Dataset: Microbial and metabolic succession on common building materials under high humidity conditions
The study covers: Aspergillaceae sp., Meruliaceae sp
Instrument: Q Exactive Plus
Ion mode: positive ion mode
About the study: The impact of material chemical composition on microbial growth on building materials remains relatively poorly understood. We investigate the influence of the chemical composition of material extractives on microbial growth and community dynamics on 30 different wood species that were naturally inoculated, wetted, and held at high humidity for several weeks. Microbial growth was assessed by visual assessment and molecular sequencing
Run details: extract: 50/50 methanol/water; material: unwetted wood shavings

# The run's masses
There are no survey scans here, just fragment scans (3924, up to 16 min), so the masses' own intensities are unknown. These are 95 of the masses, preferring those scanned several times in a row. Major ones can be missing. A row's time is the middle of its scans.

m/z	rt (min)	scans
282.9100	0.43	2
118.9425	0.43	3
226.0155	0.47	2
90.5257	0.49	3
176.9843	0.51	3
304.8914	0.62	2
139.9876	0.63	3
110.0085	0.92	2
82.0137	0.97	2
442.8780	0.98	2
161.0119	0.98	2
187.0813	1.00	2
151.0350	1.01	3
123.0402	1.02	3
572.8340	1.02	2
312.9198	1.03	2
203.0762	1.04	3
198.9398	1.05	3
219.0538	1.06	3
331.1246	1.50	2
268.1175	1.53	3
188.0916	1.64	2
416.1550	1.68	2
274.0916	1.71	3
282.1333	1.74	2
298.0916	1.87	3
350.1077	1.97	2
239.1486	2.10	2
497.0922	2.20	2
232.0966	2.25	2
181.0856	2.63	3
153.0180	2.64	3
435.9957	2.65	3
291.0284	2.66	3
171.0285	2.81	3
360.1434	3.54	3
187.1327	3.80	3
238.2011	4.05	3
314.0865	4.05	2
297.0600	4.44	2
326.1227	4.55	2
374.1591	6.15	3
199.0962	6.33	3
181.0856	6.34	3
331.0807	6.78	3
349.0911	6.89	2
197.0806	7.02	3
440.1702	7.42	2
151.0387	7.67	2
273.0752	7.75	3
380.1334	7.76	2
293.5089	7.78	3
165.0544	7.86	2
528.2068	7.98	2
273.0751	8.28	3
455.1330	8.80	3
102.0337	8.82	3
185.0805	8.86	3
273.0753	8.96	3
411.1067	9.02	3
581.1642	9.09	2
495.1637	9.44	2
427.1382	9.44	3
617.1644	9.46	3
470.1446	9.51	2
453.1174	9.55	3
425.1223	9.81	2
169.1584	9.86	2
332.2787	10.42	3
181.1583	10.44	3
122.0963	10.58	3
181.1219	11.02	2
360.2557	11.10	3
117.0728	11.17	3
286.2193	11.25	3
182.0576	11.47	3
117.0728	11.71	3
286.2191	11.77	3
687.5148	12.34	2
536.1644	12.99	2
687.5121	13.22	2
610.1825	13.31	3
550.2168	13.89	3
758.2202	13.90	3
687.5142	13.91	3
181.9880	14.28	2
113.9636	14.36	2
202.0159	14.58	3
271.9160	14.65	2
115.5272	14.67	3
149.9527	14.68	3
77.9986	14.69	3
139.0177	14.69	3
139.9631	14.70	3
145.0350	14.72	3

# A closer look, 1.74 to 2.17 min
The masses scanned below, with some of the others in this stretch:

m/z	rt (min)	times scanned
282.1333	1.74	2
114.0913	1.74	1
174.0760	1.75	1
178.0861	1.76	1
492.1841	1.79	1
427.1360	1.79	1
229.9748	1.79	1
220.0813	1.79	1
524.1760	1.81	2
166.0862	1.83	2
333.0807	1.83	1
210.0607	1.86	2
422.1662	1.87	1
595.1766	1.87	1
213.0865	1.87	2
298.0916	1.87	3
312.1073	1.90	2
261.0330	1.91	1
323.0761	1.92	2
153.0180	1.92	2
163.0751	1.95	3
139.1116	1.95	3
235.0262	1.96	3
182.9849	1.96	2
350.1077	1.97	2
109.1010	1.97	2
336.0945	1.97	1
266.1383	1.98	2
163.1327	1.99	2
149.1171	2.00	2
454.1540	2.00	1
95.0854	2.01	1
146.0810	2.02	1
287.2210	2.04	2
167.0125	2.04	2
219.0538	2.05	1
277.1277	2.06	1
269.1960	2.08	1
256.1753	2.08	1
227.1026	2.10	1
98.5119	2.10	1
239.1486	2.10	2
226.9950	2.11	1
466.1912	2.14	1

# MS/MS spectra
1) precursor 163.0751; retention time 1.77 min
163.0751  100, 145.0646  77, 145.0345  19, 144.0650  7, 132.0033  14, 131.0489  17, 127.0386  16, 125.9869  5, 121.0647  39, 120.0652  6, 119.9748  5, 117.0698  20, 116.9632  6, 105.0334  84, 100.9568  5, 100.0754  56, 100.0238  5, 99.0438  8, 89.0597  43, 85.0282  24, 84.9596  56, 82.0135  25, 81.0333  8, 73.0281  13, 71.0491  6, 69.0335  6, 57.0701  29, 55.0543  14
Precursor loses H2O to 145.0646, C2H2O to 121.0647, CH2O2 to 117.0698, C6H6 to 85.0282. Ion C10H11O2+, likely [M+H]+ of C10H10O2; structure open.
Ranked candidates for C10H10O2 [M+H]+: Benzoylacetone, CC(=O)CC(=O)c1ccccc1: 0.30; p-hydroxyphenylbut-3-ene-2-one, CC(=O)C=Cc1ccc(O)cc1: 0.04; 1,4-bis(ethenyl)-3,8-dioxatricyclo[5.1.0.02,4]oct-5-ene, C=CC12C=CC3OC3(C=C)C1O2: 0.03; other: 0.63

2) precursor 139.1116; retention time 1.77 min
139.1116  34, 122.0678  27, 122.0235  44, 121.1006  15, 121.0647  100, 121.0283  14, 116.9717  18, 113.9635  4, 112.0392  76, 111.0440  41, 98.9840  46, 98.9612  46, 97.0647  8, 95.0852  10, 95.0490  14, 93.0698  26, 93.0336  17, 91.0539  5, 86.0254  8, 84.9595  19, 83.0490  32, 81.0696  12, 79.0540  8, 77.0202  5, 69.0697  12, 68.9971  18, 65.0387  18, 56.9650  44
Precursor loses H2O to 121.1006, C2H6O to 93.0698, C4H8 to 83.0490. Assigned product ions: 121.1006 C9H13+, 93.0698 C7H9+, 83.0490 C5H7O+, 65.0387 C5H5+. Composition C9H15O+; not identified further. Much of the strong signal is not assigned to this ion.

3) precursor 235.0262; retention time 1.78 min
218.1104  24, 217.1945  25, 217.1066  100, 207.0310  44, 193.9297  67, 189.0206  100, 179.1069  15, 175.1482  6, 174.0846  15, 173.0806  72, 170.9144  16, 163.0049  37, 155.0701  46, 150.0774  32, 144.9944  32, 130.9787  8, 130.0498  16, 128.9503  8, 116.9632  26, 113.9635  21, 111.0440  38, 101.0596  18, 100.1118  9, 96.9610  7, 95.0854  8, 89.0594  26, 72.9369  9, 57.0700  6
Likely iron adduct ion: FeC7H15O5+. A better scan would help confirm this.

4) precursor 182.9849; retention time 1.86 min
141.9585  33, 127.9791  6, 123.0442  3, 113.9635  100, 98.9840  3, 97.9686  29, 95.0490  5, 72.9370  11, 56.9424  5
Reads as inorganic or metal-containing ion.

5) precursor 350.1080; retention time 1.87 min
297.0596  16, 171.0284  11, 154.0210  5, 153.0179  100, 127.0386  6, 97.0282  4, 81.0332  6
Fragment formulas: 297.0596 C13H13O8+, 153.0179 C7H5O4+. Composition C13H20NO10+; not identified further. Class: Benzene and substituted derivatives.

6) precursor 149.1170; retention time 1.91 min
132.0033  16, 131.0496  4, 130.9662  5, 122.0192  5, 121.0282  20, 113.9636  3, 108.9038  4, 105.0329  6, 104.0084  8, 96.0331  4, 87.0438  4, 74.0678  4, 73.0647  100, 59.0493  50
Fragments: 73.0647 C4H9O+, 59.0493 C3H7O+. Ion C7H17O3+, likely [M+H]+ of C7H16O3; structure open. Class: Organooxygen compounds.

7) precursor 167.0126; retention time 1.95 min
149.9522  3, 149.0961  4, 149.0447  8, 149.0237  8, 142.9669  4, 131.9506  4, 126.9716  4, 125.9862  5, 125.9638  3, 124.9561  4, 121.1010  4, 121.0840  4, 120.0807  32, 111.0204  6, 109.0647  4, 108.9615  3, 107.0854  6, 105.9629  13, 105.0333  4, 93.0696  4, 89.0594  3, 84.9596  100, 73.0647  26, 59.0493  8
By mass alone: 59.0493 C3H7O+.

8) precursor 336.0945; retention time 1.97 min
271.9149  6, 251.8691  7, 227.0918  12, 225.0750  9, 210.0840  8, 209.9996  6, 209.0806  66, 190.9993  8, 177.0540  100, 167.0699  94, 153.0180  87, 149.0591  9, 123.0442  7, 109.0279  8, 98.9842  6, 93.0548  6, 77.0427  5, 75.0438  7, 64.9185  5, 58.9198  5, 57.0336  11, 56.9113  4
Tentative composition C9H22NO10S+. A better scan would help confirm this.
Ranked candidates for C9H18O10S [M+NH4]+: O=S(=O)(O)CC1OC(OCC(O)CO)C(O)C(O)C1O: 0.41; O=S(=O)(O)CC1OC(OC(CO)CO)C(O)C(O)C1O: 0.06; other: 0.53

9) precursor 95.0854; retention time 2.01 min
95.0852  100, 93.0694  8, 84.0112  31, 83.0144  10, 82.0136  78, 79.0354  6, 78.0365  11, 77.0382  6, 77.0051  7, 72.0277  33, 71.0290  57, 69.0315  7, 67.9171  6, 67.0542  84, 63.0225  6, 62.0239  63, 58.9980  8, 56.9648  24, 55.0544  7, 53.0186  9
Precursor loses C2H4 to 67.0542. Composition C7H11+; not identified further. A better scan would help confirm this.

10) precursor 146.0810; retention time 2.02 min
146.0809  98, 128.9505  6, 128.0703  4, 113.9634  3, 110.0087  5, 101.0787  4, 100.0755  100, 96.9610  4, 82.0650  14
Ion C6H12NO3+, likely [M+H]+ of C6H11NO3; structure open. Class: Carboxylic acids and derivatives.
Ranked candidates for C6H11NO3 [M+H]+: CN1CC(O)CC1C(=O)O: 0.07; O=C(O)C1CCC(O)CN1: 0.06; other: 0.87

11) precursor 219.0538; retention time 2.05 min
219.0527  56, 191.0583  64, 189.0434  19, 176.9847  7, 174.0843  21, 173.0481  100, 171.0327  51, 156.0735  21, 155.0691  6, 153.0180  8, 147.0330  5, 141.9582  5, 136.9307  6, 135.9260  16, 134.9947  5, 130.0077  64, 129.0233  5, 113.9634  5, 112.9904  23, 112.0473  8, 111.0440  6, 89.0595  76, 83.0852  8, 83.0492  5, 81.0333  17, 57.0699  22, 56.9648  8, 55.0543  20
Precursor loses CO to 191.0583, CH2O to 189.0434, CH2O2 to 173.0481. By mass alone: 89.0595 C4H9O2+, 83.0852 C6H11+, 81.0333 C5H5O+, 57.0699 C4H9+, 55.0543 C4H7+. Commonly read as 89.0595 (polyethylene glycol unit), though other structures fit.

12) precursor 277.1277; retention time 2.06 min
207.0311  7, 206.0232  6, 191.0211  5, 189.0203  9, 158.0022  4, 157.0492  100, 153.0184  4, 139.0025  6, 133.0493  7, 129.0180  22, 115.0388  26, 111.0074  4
Fragments: 157.0492 C7H9O4+, 133.0493 C5H9O4+, 129.0180 C5H5O4+, 115.0388 C5H7O3+, 111.0074 C5H3O3+. Likely Triethyl citrate, CCOC(=O)CC(O)(CC(=O)OCC)C(=O)OCC (C12H20O7, [M+H]+). Class: Carboxylic acids and derivatives.
Ranked candidates for C12H20O7 [M+H]+: Triethyl citrate, CCOC(=O)CC(O)(CC(=O)OCC)C(=O)OCC: 0.74; other: 0.26

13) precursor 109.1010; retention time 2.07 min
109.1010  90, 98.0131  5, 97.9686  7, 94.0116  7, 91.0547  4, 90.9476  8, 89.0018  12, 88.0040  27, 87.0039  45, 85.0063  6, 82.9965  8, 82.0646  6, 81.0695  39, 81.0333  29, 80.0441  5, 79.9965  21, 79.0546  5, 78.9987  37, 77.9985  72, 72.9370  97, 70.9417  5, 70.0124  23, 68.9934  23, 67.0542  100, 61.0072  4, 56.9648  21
Precursor loses C2H4 to 81.0695, C3H6 to 67.0542. Peaks explained: 81.0695 C6H9+, 79.0546 C6H7+, 67.0542 C5H7+. Tentative composition C8H13+. Much of the strong signal is not assigned to this ion.

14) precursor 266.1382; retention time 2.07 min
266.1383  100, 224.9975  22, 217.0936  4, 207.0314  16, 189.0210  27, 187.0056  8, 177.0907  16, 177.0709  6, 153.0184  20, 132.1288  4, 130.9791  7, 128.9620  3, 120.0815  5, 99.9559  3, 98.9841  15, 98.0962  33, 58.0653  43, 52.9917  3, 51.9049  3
Precursor loses C6H10O4 to 120.0815. Tentative composition C14H20NO4+. A better scan would help confirm this.

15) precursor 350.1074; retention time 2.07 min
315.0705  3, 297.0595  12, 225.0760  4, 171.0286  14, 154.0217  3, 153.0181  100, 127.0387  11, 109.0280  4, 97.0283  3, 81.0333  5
Composition C13H20NO10+; not identified further. Class: Benzene and substituted derivatives.

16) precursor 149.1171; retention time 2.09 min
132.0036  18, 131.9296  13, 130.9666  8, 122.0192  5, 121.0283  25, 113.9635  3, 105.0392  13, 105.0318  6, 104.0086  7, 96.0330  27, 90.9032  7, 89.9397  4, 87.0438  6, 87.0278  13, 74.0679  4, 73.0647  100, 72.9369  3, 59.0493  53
Ion C7H17O3+, likely [M+H]+ of C7H16O3; structure open. Class: Organooxygen compounds.

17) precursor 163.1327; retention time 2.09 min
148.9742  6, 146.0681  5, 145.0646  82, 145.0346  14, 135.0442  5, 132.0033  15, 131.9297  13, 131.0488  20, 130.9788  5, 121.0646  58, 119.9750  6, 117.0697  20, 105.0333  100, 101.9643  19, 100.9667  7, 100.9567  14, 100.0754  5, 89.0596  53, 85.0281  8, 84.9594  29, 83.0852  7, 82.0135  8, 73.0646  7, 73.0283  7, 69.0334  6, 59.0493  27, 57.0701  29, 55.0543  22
Fragments: 89.0596 C4H9O2+, 57.0701 C4H9+. Ion C8H19O3+, likely [M+H]+ of C8H18O3; structure open. Much of the strong signal is not assigned to this ion.

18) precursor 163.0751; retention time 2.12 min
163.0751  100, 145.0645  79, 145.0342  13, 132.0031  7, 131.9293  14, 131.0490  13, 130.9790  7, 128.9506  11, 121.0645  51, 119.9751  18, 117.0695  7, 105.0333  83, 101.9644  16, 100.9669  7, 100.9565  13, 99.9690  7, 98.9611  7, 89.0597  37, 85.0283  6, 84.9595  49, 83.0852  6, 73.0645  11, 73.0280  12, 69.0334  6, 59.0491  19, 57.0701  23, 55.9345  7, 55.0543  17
Fragment formulas: 145.0645 C10H9O+, 131.0490 C9H7O+, 121.0645 C8H9O+, 105.0333 C7H5O+, 59.0491 C3H7O+, 55.0543 C4H7+. Composition C10H11O2+; not identified further.

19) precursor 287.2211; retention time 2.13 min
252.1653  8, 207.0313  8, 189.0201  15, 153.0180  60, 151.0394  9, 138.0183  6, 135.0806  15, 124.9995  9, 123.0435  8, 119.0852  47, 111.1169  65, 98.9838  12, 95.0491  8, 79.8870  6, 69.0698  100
Fragment formulas: 119.0852 C9H11+, 111.1169 C8H15+, 69.0698 C5H9+. 2,2,4-Trimethyl-1,3-pentadienol diisobutyrate, CC(C)C(=O)OCC(C)(C)C(OC(=O)C(C)C)C(C)C; C16H30O4, [M+H]+. No standard was run. Class: Carboxylic acids and derivatives.
Ranked candidates for C16H30O4 [M+H]+: 2,2,4-Trimethyl-1,3-pentadienol diisobutyrate, CC(C)C(=O)OCC(C)(C)C(OC(=O)C(C)C)C(C)C: 0.90; other: 0.10

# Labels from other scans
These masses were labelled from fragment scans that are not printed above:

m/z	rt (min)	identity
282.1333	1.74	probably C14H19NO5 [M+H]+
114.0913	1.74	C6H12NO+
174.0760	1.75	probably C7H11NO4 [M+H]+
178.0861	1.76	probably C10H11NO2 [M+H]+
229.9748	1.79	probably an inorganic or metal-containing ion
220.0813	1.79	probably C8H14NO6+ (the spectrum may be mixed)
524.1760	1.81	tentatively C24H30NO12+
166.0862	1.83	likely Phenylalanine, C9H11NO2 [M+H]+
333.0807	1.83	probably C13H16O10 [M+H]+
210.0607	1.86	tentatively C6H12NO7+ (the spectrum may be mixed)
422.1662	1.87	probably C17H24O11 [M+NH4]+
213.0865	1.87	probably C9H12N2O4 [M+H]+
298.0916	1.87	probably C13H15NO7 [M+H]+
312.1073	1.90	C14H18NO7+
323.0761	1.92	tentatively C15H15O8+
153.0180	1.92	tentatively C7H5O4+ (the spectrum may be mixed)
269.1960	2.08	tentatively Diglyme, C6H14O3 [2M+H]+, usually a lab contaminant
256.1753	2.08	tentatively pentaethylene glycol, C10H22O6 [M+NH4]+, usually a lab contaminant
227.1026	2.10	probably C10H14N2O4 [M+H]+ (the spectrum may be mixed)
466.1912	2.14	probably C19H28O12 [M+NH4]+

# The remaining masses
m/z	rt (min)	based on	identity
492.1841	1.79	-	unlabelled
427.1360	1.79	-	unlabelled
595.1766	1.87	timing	probably [2M+H]+ of the molecule that gives 298.0916 (C13H15NO7)
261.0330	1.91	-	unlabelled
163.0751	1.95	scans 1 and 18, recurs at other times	probably C10H10O2 [M+H]+ (perhaps background, or a peak's tail)
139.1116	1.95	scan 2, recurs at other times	probably C9H15O+ (the spectrum may be mixed) (perhaps background, or a peak's tail)
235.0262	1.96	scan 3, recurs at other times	probably an iron adduct ion (perhaps background, or a peak's tail)
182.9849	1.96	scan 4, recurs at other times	probably an inorganic or metal-containing ion (perhaps background, or a peak's tail)
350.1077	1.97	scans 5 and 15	C13H20NO10+
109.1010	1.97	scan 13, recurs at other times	tentatively C8H13+ (the spectrum may be mixed) (perhaps background, or a peak's tail)
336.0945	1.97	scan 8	tentatively C9H22NO10S+
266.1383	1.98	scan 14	tentatively C14H20NO4+
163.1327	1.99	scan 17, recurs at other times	probably C8H18O3 [M+H]+ (the spectrum may be mixed) (perhaps background, or a peak's tail)
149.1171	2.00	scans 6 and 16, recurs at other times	probably C7H16O3 [M+H]+ (perhaps background, or a peak's tail)
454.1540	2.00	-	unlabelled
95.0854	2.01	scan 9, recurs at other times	probably C7H11+ (perhaps background, or a peak's tail)
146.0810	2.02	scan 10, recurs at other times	probably C6H11NO3 [M+H]+ (perhaps background, or a peak's tail)
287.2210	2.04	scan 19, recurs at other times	2,2,4-Trimethyl-1,3-pentadienol diisobutyrate, C16H30O4 [M+H]+, usually a lab contaminant (perhaps background, or a peak's tail)
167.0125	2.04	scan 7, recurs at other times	unlabelled (perhaps background, or a peak's tail)
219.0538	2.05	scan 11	unlabelled
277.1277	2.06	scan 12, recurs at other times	likely Triethyl citrate, C12H20O7 [M+H]+, usually a lab contaminant (perhaps background, or a peak's tail)
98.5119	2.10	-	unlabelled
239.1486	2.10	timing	probably [M+H]+ of the molecule that gives 256.1753 (tentatively pentaethylene glycol), usually a lab contaminant
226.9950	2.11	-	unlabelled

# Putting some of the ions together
- At 1.87 min, 2 masses probably come from one molecule, C13H15NO7: 298.0916 [M+H]+ and 595.1766 [2M+H]+.
- At 2.08 min, 2 masses probably come from one molecule, tentatively pentaethylene glycol (C10H22O6), usually a lab contaminant: 256.1753 [M+NH4]+ and 239.1486 [M+H]+.